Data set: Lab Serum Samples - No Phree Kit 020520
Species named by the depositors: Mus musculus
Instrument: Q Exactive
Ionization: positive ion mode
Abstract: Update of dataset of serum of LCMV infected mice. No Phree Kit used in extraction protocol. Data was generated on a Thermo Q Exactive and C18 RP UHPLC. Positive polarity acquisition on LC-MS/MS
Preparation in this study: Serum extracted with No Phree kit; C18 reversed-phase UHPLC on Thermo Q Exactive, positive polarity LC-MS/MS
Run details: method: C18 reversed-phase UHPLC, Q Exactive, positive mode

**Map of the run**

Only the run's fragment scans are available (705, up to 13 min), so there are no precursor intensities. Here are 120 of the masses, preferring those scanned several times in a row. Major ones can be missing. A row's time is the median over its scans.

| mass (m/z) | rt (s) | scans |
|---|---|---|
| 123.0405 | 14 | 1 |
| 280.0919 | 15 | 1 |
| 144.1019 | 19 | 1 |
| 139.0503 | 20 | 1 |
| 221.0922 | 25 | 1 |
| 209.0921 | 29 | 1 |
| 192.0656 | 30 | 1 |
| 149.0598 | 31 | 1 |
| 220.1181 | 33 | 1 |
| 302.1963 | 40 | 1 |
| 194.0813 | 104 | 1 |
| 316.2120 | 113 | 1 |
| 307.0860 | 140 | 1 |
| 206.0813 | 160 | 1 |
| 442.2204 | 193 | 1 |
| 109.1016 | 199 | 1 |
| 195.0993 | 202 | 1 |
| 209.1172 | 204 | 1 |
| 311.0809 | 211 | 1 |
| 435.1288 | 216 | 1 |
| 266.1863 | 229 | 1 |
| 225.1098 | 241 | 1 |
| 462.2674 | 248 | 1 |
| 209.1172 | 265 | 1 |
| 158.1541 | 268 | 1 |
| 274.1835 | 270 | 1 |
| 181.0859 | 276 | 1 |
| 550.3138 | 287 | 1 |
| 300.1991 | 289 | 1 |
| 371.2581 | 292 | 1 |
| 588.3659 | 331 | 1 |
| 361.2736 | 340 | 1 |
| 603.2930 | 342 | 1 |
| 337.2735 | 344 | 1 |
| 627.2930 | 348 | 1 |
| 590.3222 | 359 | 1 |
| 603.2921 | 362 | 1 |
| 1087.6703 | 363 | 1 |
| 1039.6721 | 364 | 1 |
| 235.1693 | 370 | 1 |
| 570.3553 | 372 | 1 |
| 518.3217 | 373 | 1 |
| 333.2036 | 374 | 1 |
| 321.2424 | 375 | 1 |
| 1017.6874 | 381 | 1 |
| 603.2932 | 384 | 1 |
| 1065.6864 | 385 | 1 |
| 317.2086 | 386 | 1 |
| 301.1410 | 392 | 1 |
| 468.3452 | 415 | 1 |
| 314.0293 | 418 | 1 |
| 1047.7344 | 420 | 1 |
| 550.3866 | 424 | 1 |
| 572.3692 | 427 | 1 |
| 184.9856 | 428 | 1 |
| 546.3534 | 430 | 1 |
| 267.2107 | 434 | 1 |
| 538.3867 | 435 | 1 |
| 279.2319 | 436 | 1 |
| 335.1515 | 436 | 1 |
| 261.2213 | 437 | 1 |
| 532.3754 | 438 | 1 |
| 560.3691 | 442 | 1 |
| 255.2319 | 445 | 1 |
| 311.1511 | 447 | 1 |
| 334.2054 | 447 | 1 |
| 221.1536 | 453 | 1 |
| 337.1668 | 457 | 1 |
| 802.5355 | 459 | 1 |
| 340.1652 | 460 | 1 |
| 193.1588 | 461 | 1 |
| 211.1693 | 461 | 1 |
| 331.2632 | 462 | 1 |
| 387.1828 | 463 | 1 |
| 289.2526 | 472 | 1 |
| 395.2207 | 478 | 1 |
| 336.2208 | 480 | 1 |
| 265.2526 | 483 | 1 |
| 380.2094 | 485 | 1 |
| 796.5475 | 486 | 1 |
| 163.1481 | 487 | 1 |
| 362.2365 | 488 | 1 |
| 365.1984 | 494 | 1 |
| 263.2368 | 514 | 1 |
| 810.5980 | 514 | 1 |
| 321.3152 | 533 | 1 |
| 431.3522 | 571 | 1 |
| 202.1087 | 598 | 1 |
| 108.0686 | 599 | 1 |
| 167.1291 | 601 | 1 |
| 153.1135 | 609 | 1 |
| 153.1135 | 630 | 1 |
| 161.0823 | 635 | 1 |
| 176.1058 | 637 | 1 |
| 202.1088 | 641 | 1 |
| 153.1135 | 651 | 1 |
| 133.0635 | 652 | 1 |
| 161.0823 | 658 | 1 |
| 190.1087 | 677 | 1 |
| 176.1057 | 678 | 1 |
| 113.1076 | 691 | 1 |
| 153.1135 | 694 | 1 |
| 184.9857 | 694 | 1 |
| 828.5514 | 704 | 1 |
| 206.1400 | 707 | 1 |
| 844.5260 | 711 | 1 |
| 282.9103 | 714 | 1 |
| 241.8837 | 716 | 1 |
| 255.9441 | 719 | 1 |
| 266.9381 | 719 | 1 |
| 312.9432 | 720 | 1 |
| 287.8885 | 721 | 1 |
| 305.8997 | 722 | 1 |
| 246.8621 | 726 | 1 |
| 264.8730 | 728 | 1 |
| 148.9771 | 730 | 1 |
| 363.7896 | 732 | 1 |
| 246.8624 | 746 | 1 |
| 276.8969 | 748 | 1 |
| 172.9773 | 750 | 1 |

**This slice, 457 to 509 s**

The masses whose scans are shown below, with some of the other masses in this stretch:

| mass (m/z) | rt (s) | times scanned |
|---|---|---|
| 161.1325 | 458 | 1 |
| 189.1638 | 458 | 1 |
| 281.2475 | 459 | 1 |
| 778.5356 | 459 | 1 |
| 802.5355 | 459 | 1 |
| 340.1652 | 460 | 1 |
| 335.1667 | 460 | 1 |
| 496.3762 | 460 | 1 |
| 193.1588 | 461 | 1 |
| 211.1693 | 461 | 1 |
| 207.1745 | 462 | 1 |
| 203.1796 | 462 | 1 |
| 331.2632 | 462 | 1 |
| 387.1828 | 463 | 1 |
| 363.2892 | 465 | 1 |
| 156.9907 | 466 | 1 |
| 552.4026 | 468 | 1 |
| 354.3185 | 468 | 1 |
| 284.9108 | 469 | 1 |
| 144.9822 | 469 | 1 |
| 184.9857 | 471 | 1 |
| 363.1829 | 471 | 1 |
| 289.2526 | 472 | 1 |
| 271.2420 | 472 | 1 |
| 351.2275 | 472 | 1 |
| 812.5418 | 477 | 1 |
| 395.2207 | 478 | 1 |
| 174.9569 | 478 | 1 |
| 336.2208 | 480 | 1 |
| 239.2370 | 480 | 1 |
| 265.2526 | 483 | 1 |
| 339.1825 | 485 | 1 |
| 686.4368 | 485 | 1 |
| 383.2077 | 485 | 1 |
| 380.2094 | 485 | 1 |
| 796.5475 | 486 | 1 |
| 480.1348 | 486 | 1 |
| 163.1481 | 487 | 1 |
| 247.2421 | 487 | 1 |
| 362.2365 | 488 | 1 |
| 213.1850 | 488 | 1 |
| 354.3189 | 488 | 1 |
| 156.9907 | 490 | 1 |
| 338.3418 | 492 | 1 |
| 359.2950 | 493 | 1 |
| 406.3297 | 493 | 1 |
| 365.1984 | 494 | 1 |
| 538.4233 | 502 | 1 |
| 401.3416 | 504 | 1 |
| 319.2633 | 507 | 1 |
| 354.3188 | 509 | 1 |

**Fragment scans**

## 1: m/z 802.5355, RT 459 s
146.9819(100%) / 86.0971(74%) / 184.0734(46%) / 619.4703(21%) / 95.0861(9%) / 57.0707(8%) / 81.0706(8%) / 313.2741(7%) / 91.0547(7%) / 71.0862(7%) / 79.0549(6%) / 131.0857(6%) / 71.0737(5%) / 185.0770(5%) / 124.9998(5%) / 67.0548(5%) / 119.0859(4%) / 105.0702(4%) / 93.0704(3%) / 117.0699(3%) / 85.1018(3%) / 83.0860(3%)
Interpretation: Likely formula C44H78NO8P ([M+Na]+, ion C44H78NNaO8P+). Estimated probability 0.87.
Fragment ions:
  m/z 57.0707 C4H9+
  m/z 67.0548 C5H7+
  m/z 71.0862 C5H11+
  m/z 79.0549 C6H7+
  m/z 81.0706 C6H9+
  m/z 86.0971 C5H12N+
  m/z 91.0547 C7H7+
  m/z 95.0861 C7H11+
  m/z 119.0859 C9H11+
  m/z 131.0857 C10H11+
  m/z 146.9819 C2H5NaO4P+
  m/z 313.2741 C19H37O3+

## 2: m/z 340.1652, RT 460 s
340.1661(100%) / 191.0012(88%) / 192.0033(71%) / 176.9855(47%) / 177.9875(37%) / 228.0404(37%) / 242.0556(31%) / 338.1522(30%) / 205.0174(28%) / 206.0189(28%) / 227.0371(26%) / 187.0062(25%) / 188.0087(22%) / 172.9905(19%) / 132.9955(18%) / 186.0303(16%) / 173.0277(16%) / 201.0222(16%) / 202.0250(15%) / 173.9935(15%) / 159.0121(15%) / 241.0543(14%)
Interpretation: Likely calcium adduct ion: CaC13H29N2O4Na+. Estimated probability 0.53.

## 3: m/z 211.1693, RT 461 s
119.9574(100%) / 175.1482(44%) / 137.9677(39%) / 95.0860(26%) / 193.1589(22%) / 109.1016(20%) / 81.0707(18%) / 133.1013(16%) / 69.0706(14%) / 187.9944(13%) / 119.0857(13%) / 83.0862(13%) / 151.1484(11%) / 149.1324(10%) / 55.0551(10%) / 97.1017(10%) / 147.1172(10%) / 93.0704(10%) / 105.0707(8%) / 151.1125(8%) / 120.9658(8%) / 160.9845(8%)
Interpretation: Likely formula C13H22O2 ([M+H]+, ion C13H23O2+). Estimated probability 0.82.
Fragment ions:
  m/z 55.0551 C4H7+
  m/z 69.0706 C5H9+
  m/z 81.0707 C6H9+
  m/z 83.0862 C6H11+
  m/z 93.0704 C7H9+
  m/z 95.0860 C7H11+
  m/z 97.1017 C7H13+
  m/z 105.0707 C8H9+
  m/z 109.1016 C8H13+
  m/z 133.1013 C10H13+
  m/z 147.1172 C11H15+
  m/z 149.1324 C11H17+ loss of C2H6O2
  m/z 151.1125 C10H15O+ loss of C3H8O
  m/z 151.1484 C11H19+ loss of C2H4O2
  m/z 175.1482 C13H19+ loss of 2 H2O
  m/z 193.1589 C13H21O+ loss of H2O

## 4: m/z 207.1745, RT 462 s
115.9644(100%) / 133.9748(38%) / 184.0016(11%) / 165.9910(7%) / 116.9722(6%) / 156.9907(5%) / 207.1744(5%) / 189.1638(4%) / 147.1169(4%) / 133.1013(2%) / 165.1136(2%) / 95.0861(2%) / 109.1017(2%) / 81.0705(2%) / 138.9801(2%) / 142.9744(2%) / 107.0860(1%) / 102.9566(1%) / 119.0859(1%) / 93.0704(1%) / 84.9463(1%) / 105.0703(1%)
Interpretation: Composition C14H23O+; not identified further. This ion alone may not settle the call. Much of the strong signal is not assigned to this ion.

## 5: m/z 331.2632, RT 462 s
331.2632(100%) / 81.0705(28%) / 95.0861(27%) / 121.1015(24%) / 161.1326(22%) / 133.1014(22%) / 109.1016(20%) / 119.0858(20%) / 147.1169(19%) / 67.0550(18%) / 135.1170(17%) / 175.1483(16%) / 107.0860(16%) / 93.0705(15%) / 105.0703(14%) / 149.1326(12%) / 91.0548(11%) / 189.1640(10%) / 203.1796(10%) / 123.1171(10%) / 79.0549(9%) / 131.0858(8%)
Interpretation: A weak lead: FA 22:4;O, C22H36O3, [M+H-H2O]+. Estimated probability 0.84.
Fragment ions:
  m/z 67.0550 C5H7+
  m/z 79.0549 C6H7+
  m/z 81.0705 C6H9+
  m/z 91.0548 C7H7+
  m/z 93.0705 C7H9+
  m/z 95.0861 C7H11+
  m/z 105.0703 C8H9+
  m/z 107.0860 C8H11+
  m/z 109.1016 C8H13+
  m/z 119.0858 C9H11+
  m/z 121.1015 C9H13+
  m/z 123.1171 C9H15+
  m/z 131.0858 C10H11+
  m/z 133.1014 C10H13+
  m/z 135.1170 C10H15+
  m/z 147.1169 C11H15+
  m/z 149.1326 C11H17+
  m/z 161.1326 C12H17+
  m/z 175.1483 C13H19+
  m/z 189.1640 C14H21+
  m/z 203.1796 C15H23+
  m/z 331.2632 C22H35O2+ (precursor)

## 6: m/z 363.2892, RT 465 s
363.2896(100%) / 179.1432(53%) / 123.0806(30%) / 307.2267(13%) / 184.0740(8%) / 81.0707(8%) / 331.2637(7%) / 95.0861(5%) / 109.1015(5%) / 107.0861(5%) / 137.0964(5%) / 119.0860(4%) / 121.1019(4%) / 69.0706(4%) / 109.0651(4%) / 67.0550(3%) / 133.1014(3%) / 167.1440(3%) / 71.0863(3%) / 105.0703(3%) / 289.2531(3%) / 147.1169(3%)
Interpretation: [M+H]+ of C23H38O3; a weak lead is methyl 11-(3,4-dimethyl-5-pentylfuran-2-yl)undec-10-enoate, CCCCCc1oc(C=CCCCCCCCCC(=O)OC)c(C)c1C or something close to it. Estimated probability 0.55.
Fragment ions:
  m/z 67.0550 C5H7+
  m/z 69.0706 C5H9+
  m/z 71.0863 C5H11+
  m/z 81.0707 C6H9+
  m/z 95.0861 C7H11+
  m/z 105.0703 C8H9+
  m/z 107.0861 C8H11+
  m/z 109.0651 C7H9O+
  m/z 109.1015 C8H13+
  m/z 119.0860 C9H11+
  m/z 121.1019 C9H13+
  m/z 123.0806 C8H11O+
  m/z 133.1014 C10H13+
  m/z 137.0964 C9H13O+
  m/z 147.1169 C11H15+
  m/z 167.1440 C11H19O+
  m/z 179.1432 C12H19O+
  m/z 289.2531 C20H33O+ loss of C3H6O2
  m/z 331.2637 C22H35O2+ loss of CH4O
  m/z 363.2896 C23H39O3+ (precursor)

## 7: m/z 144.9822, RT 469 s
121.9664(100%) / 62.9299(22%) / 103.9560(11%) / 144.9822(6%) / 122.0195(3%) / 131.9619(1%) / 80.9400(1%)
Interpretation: Reads as inorganic or metal-containing ion. Estimated probability 0.80.

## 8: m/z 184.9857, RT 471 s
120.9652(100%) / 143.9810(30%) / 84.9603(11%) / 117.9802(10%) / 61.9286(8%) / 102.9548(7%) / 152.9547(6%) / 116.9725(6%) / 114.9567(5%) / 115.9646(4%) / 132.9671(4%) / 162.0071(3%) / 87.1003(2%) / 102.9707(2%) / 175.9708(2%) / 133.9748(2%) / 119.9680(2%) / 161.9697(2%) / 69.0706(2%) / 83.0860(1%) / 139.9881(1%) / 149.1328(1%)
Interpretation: Reads as inorganic or metal-containing ion. Estimated probability 0.80.

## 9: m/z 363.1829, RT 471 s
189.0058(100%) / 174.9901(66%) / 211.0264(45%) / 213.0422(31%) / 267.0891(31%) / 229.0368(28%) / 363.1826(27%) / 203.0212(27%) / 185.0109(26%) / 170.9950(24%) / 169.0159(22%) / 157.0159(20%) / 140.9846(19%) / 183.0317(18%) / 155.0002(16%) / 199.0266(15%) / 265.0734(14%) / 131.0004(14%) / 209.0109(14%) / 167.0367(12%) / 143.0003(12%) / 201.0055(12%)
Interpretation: Reads as metal adduct ion. Estimated probability 0.92.

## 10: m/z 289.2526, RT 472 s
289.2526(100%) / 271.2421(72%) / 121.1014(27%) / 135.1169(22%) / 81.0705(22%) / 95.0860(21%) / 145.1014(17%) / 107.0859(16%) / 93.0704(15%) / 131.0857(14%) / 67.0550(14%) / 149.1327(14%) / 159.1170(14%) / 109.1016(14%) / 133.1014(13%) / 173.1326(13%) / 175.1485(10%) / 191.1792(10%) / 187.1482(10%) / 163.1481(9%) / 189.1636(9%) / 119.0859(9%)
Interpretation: Likely formula C20H34O2 ([M+H-H2O]+, ion C20H33O+). Estimated probability 0.84. Likely class: Fatty Acyls.
Fragment ions:
  m/z 67.0550 C5H7+
  m/z 81.0705 C6H9+
  m/z 93.0704 C7H9+
  m/z 95.0860 C7H11+
  m/z 107.0859 C8H11+
  m/z 109.1016 C8H13+
  m/z 119.0859 C9H11+
  m/z 121.1014 C9H13+
  m/z 131.0857 C10H11+
  m/z 133.1014 C10H13+
  m/z 135.1169 C10H15+
  m/z 145.1014 C11H13+
  m/z 149.1327 C11H17+
  m/z 159.1170 C12H15+
  m/z 163.1481 C12H19+
  m/z 173.1326 C13H17+
  m/z 175.1485 C13H19+
  m/z 187.1482 C14H19+
  m/z 189.1636 C14H21+
  m/z 191.1792 C14H23+ loss of C6H10O
  m/z 271.2421 C20H31+ loss of H2O
  m/z 289.2526 C20H33O+ (precursor)

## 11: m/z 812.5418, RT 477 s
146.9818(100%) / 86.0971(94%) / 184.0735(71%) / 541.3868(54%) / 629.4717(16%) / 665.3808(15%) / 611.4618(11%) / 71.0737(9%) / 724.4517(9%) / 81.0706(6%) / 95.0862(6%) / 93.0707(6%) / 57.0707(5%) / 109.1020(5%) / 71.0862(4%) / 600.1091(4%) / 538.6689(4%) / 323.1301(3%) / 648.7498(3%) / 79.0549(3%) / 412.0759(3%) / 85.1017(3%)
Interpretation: A weak lead: PC 34:2;O2, C42H80NO10P, [M+Na]+. Estimated probability 0.54.
Fragment ions:
  m/z 57.0707 C4H9+
  m/z 81.0706 C6H9+
  m/z 86.0971 C5H12N+
  m/z 93.0707 C7H9+
  m/z 95.0862 C7H11+
  m/z 109.1020 C8H13+
  m/z 146.9818 C2H5NaO4P+
  m/z 611.4618 C39H64O3P+
  m/z 629.4717 C39H66O4P+

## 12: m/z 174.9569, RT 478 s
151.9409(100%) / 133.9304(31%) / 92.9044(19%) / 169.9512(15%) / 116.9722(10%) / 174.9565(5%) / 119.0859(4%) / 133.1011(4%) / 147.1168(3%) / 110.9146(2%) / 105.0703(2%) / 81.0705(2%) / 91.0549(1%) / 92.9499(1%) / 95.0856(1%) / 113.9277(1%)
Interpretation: Reads as inorganic or metal-containing ion. Estimated probability 0.80.

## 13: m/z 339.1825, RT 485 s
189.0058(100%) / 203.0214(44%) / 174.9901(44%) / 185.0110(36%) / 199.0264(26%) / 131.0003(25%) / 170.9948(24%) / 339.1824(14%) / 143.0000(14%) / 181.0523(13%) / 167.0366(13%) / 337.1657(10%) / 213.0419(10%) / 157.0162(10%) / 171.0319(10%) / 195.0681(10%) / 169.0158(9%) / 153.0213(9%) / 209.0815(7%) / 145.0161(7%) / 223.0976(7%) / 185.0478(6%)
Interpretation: Likely nickel adduct ion: NiC18H33O2+. Estimated probability 0.64.

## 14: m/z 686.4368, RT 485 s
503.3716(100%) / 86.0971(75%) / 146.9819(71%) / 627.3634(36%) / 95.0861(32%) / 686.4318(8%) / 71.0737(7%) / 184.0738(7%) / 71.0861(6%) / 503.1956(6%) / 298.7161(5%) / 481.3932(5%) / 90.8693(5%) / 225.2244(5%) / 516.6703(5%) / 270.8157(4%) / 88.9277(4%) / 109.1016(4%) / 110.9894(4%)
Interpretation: Likely the lipid PC 26:1;O (C34H66NO9P, [M+Na]+). Estimated probability 0.83.
Fragment ions:
  m/z 71.0861 C5H11+
  m/z 86.0971 C5H12N+
  m/z 95.0861 C7H11+
  m/z 109.1016 C8H13+
  m/z 146.9819 C2H5NaO4P+
  m/z 503.3716 C29H52NaO5+
  m/z 686.4318 C34H66NNaO9P+ (precursor)

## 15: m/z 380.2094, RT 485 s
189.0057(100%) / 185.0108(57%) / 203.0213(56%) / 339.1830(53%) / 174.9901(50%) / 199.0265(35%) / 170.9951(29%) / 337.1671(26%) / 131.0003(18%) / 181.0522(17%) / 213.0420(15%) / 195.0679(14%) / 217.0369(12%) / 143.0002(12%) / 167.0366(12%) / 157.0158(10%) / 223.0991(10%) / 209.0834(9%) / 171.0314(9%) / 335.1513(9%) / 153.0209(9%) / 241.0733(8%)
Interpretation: Reads as metal adduct ion. Estimated probability 0.87.

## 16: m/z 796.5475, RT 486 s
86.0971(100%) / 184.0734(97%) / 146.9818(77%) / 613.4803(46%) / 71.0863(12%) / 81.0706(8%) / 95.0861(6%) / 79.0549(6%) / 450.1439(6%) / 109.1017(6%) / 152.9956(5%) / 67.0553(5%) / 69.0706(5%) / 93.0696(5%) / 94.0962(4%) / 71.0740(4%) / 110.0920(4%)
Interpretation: Likely formula C44H78NO9P ([M+H]+, ion C44H79NO9P+). Estimated probability 0.82.
Fragment ions:
  m/z 67.0553 C5H7+
  m/z 69.0706 C5H9+
  m/z 71.0863 C5H11+
  m/z 79.0549 C6H7+
  m/z 81.0706 C6H9+
  m/z 86.0971 C5H12N+
  m/z 93.0696 C7H9+
  m/z 95.0861 C7H11+
  m/z 109.1017 C8H13+
  m/z 152.9956 C3H6O5P+
  m/z 184.0734 C5H15NO4P+

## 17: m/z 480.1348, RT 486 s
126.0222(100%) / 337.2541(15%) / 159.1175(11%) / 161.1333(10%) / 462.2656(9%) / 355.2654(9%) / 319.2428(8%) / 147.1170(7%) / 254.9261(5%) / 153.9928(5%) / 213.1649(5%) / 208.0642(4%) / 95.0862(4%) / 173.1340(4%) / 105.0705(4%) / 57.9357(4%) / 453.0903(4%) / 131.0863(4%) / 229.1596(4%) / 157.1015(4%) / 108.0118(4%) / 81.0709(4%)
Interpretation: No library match. No confident formula. By mass alone: 161.1333 C12H17+, 159.1175 C12H15+, 147.1170 C11H15+.

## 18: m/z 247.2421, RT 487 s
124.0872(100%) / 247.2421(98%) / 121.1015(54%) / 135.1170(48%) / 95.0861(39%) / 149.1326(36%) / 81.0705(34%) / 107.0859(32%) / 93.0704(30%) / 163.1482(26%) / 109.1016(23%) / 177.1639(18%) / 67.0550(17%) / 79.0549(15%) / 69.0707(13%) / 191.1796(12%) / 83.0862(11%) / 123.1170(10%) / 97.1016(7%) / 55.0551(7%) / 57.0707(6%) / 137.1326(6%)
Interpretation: Composition C18H31+; not identified further. Estimated probability 1.00.
Ranked candidates:
  octadeca-7,9,12-trien-6-ol, CCCCCC=CCC=CC=CC(O)CCCCC as [M+H-H2O]+: 16%
  octadeca-9,12,15-trien-8-ol, CCC=CCC=CCC=CC(O)CCCCCCC as [M+H-H2O]+: 8%
  octadeca-3,6,9,12-tetraene, CCC=CCC=CCC=CCC=CCCCCC as [M+H]+: 6%
  something else: 70%
Fragment ions:
  m/z 55.0551 C4H7+
  m/z 57.0707 C4H9+
  m/z 67.0550 C5H7+
  m/z 69.0707 C5H9+
  m/z 79.0549 C6H7+
  m/z 81.0705 C6H9+
  m/z 83.0862 C6H11+
  m/z 93.0704 C7H9+
  m/z 95.0861 C7H11+
  m/z 97.1016 C7H13+
  m/z 107.0859 C8H11+
  m/z 109.1016 C8H13+
  m/z 121.1015 C9H13+
  m/z 123.1170 C9H15+
  m/z 135.1170 C10H15+
  m/z 137.1326 C10H17+
  m/z 149.1326 C11H17+ loss of C7H14
  m/z 163.1482 C12H19+ loss of C6H12
  m/z 177.1639 C13H21+ loss of C5H10
  m/z 191.1796 C14H23+ loss of C4H8
  m/z 247.2421 C18H31+ (precursor)

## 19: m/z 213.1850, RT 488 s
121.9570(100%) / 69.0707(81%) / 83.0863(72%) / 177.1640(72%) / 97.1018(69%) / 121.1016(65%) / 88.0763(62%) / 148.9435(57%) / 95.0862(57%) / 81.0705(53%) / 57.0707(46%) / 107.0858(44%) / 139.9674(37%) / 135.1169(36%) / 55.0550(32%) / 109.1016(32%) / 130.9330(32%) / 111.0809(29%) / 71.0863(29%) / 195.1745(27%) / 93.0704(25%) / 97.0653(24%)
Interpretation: Composition C13H25O2+; not identified further. Estimated probability 1.00.
Ranked candidates:
  13-Hydroxytridecanoic acid, O=C(O)CCCCCCCCCCCCO as [M+H-H2O]+: 4%
  delta-Tridecalactone, CCCCCCCCC1CCCC(=O)O1 as [M+H]+: 4%
  8-hydroxytridecanoic acid, CCCCCC(O)CCCCCCC(=O)O as [M+H-H2O]+: 3%
  something else: 89%
Fragment ions:
  m/z 55.0550 C4H7+
  m/z 57.0707 C4H9+
  m/z 69.0707 C5H9+
  m/z 71.0863 C5H11+
  m/z 81.0705 C6H9+
  m/z 83.0863 C6H11+
  m/z 93.0704 C7H9+
  m/z 95.0862 C7H11+
  m/z 97.0653 C6H9O+
  m/z 97.1018 C7H13+
  m/z 107.0858 C8H11+
  m/z 109.1016 C8H13+
  m/z 111.0809 C7H11O+
  m/z 135.1169 C10H15+
  m/z 177.1640 C13H21+ loss of 2 H2O
  m/z 195.1745 C13H23O+ loss of H2O

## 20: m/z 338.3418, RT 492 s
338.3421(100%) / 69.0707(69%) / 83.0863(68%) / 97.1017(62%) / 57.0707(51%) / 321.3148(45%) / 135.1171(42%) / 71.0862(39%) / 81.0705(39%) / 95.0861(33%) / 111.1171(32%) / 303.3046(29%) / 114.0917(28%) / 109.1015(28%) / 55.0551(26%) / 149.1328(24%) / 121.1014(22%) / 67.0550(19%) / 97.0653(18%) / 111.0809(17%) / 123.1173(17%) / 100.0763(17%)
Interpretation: Likely formula C22H43NO ([M+H]+, ion C22H44NO+). Estimated probability 0.94.
Fragment ions:
  m/z 55.0551 C4H7+
  m/z 57.0707 C4H9+
  m/z 67.0550 C5H7+
  m/z 69.0707 C5H9+
  m/z 71.0862 C5H11+
  m/z 81.0705 C6H9+
  m/z 83.0863 C6H11+
  m/z 95.0861 C7H11+
  m/z 97.0653 C6H9O+
  m/z 97.1017 C7H13+
  m/z 100.0763 C5H10NO+
  m/z 109.1015 C8H13+
  m/z 111.0809 C7H11O+
  m/z 111.1171 C8H15+
  m/z 114.0917 C6H12NO+
  m/z 121.1014 C9H13+
  m/z 123.1173 C9H15+
  m/z 135.1171 C10H15+
  m/z 149.1328 C11H17+
  m/z 338.3421 C22H44NO+ (precursor)

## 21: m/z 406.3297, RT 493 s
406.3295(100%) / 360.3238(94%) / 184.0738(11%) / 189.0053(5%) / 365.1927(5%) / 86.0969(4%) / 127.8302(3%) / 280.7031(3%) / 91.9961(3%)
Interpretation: Tentative composition C23H45NNaO3+. This ion alone may not settle the call.

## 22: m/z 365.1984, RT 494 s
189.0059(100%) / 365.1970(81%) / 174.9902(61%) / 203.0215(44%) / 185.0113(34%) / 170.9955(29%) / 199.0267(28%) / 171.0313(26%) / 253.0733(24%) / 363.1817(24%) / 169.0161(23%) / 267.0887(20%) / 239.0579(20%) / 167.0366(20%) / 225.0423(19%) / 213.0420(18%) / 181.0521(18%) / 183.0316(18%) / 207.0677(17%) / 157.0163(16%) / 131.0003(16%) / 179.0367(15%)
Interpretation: Reads as metal adduct ion. Estimated probability 0.73.

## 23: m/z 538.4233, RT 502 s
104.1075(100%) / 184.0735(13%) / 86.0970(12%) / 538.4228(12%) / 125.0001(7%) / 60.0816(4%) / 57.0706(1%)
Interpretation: Likely formula C28H60NO6P ([M+H]+, ion C28H61NO6P+). Estimated probability 0.88.
Fragment ions:
  m/z 86.0970 C5H12N+
  m/z 104.1075 C5H14NO+
  m/z 125.0001 C2H6O4P+
  m/z 184.0735 C5H15NO4P+
  m/z 538.4228 C28H61NO6P+ (precursor)

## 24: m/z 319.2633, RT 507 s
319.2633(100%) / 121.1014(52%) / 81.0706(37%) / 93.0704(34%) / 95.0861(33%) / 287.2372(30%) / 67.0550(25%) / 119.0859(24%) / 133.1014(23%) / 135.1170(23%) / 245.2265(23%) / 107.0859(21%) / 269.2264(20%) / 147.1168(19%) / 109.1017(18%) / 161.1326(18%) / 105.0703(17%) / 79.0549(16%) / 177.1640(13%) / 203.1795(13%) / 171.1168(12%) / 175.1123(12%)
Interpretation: A weak lead: FA 20:3;O methyl ester, C21H36O3, [M+H-H2O]+. Estimated probability 0.74.
Fragment ions:
  m/z 67.0550 C5H7+
  m/z 79.0549 C6H7+
  m/z 81.0706 C6H9+
  m/z 93.0704 C7H9+
  m/z 95.0861 C7H11+
  m/z 105.0703 C8H9+
  m/z 107.0859 C8H11+
  m/z 109.1017 C8H13+
  m/z 119.0859 C9H11+
  m/z 121.1014 C9H13+
  m/z 133.1014 C10H13+
  m/z 135.1170 C10H15+
  m/z 147.1168 C11H15+
  m/z 161.1326 C12H17+
  m/z 171.1168 C13H15+
  m/z 175.1123 C12H15O+
  m/z 177.1640 C13H21+
  m/z 203.1795 C15H23+
  m/z 245.2265 C18H29+ loss of C3H6O2
  m/z 269.2264 C20H29+
  m/z 287.2372 C20H31O+ loss of CH4O
  m/z 319.2633 C21H35O2+ (precursor)

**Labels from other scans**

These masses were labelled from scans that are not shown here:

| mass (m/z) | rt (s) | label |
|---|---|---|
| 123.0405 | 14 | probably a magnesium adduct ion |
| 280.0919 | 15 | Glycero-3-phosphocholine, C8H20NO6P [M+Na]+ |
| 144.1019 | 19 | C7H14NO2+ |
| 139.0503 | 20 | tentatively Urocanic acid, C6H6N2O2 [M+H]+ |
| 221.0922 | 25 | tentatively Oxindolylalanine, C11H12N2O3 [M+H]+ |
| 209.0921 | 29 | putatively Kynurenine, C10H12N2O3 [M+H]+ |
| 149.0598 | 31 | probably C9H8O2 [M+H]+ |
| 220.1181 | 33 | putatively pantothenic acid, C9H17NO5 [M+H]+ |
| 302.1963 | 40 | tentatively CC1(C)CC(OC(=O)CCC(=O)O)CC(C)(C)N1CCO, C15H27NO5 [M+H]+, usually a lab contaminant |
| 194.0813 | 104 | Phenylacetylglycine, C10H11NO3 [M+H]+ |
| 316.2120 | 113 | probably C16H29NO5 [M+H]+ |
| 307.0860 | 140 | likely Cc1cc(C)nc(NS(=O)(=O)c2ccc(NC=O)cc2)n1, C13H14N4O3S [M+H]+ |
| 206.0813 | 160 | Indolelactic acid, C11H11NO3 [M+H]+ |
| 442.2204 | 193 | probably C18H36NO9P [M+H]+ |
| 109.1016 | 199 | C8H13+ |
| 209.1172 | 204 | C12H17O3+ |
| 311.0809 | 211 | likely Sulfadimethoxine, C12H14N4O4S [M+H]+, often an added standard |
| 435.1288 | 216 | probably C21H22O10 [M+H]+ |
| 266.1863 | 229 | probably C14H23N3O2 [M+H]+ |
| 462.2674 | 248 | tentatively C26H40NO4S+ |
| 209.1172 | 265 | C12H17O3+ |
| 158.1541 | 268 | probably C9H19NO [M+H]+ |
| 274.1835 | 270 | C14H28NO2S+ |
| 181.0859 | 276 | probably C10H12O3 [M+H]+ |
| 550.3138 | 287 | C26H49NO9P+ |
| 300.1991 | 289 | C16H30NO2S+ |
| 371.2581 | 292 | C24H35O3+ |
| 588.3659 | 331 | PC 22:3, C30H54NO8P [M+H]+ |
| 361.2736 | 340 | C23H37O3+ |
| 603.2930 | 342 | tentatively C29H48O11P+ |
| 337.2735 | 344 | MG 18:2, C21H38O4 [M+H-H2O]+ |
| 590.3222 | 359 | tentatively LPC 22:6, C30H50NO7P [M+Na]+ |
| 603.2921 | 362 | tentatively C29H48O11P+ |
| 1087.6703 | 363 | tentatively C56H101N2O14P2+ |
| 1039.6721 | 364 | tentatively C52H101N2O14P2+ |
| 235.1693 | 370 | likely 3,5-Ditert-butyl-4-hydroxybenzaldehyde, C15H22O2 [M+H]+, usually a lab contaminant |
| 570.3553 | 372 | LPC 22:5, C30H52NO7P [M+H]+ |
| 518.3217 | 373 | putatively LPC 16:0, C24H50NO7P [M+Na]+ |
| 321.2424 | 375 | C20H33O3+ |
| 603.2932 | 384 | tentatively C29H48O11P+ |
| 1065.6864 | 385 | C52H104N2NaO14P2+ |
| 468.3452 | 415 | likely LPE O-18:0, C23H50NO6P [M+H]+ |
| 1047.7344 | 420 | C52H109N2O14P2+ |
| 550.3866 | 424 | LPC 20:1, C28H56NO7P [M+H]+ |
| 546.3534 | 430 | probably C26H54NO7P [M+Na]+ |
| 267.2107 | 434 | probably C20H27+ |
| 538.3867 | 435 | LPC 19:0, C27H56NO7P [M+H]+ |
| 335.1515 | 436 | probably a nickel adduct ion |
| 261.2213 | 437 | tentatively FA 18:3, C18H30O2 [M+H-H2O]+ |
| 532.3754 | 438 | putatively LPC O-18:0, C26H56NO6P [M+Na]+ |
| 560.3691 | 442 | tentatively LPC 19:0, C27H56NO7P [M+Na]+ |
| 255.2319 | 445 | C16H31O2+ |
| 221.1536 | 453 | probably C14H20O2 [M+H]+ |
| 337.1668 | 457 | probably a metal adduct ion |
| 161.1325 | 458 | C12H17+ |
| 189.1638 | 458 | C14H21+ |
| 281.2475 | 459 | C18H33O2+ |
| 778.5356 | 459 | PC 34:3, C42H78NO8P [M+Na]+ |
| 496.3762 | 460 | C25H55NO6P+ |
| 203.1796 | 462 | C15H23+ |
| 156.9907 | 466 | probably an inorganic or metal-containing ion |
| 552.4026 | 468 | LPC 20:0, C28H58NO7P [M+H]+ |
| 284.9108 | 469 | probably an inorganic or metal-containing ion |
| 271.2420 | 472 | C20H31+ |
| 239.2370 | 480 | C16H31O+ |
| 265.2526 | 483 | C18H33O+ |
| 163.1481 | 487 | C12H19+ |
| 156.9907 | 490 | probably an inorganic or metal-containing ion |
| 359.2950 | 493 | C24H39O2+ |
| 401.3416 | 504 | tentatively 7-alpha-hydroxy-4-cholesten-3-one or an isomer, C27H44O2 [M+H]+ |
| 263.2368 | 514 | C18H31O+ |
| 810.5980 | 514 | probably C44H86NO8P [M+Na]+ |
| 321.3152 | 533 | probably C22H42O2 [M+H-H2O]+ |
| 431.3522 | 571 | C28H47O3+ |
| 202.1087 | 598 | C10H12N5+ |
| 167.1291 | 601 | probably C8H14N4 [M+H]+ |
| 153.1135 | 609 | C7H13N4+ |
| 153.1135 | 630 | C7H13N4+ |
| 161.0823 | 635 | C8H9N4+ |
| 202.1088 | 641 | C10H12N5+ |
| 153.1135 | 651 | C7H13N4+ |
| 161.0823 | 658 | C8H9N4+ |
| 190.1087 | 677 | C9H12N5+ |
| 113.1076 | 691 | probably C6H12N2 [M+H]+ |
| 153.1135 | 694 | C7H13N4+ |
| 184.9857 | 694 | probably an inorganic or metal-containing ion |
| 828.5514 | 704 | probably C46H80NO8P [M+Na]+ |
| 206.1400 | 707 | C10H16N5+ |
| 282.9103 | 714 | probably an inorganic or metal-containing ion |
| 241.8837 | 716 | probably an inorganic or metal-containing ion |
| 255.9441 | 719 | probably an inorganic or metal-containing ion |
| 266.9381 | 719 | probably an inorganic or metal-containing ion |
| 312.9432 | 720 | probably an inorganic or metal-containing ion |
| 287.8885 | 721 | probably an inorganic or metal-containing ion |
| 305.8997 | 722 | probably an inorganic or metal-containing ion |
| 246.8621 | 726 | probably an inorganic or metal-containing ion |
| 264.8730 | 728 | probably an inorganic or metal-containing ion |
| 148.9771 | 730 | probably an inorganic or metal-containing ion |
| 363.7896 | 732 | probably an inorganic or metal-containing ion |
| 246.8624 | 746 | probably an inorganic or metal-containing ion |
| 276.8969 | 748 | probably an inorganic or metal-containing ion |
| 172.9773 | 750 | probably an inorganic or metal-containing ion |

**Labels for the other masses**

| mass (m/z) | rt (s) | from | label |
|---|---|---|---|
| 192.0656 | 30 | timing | probably [M+H-NH3]+ of the molecule that gives 209.0921 (putatively Kynurenine) |
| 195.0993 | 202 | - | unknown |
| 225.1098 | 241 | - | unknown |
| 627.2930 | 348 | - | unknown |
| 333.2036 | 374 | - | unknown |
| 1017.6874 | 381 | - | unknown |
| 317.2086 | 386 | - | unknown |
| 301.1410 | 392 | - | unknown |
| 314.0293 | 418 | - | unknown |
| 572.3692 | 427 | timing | probably [M+Na]+ of the molecule that gives 550.3866 (LPC 20:1) |
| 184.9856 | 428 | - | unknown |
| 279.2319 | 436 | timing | probably [M+H]+ of the molecule that gives 261.2213 (tentatively FA 18:3) |
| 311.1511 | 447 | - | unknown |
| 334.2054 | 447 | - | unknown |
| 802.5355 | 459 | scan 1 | probably C44H78NO8P [M+Na]+ |
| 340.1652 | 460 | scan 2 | probably a calcium adduct ion |
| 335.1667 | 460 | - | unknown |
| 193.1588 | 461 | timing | probably [M+H-H2O]+ of the molecule that gives 211.1693 (C13H22O2) |
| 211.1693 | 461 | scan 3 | probably C13H22O2 [M+H]+ |
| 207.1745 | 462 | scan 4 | probably C14H23O+ (the spectrum may be mixed) |
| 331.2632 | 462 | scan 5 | tentatively FA 22:4;O, C22H36O3 [M+H-H2O]+ |
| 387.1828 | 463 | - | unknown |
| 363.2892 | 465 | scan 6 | tentatively methyl 11-(3,4-dimethyl-5-pentylfuran-2-yl)undec-10-enoate or an isomer, C23H38O3 [M+H]+ |
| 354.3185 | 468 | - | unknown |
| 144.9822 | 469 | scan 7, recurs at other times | probably an inorganic or metal-containing ion (perhaps background, or a peak's tail) |
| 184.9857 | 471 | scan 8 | probably an inorganic or metal-containing ion |
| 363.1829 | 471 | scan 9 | probably a metal adduct ion |
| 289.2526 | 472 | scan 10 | probably C20H34O2 [M+H-H2O]+ |
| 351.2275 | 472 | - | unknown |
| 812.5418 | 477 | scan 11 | tentatively PC 34:2;O2, C42H80NO10P [M+Na]+ |
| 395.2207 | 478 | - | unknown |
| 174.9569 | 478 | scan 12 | probably an inorganic or metal-containing ion |
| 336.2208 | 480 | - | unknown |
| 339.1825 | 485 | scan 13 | probably a nickel adduct ion |
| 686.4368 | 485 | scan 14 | likely PC 26:1;O, C34H66NO9P [M+Na]+ |
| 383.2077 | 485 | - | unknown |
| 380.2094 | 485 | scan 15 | probably a metal adduct ion |
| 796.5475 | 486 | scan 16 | probably C44H78NO9P [M+H]+ |
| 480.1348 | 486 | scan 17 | unknown |
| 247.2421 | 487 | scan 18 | C18H31+ |
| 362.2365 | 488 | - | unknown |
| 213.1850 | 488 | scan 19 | C13H25O2+ |
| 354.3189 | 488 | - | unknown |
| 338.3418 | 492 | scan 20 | probably C22H43NO [M+H]+ |
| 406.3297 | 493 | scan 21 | tentatively C23H45NNaO3+ |
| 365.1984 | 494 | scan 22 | probably a metal adduct ion |
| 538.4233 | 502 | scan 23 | probably C28H60NO6P [M+H]+ |
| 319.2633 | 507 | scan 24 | tentatively FA 20:3;O methyl ester, C21H36O3 [M+H-H2O]+ |
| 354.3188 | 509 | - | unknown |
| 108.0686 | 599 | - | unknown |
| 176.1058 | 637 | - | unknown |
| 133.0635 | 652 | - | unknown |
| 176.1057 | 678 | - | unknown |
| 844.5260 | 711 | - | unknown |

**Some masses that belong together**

- At 29 s, 2 masses probably come from one molecule, putatively Kynurenine (C10H12N2O3): 209.0921 [M+H]+ and 192.0656 [M+H-NH3]+.
- At 424 s, 2 masses probably come from one molecule, LPC 20:1 (C28H56NO7P): 550.3866 [M+H]+ and 572.3692 [M+Na]+.
- At 437 s, 2 masses probably come from one molecule, tentatively FA 18:3 (C18H30O2): 261.2213 [M+H-H2O]+ and 279.2319 [M+H]+.
- At 461 s, 2 masses probably come from one molecule, C13H22O2: 211.1693 [M+H]+ and 193.1588 [M+H-H2O]+.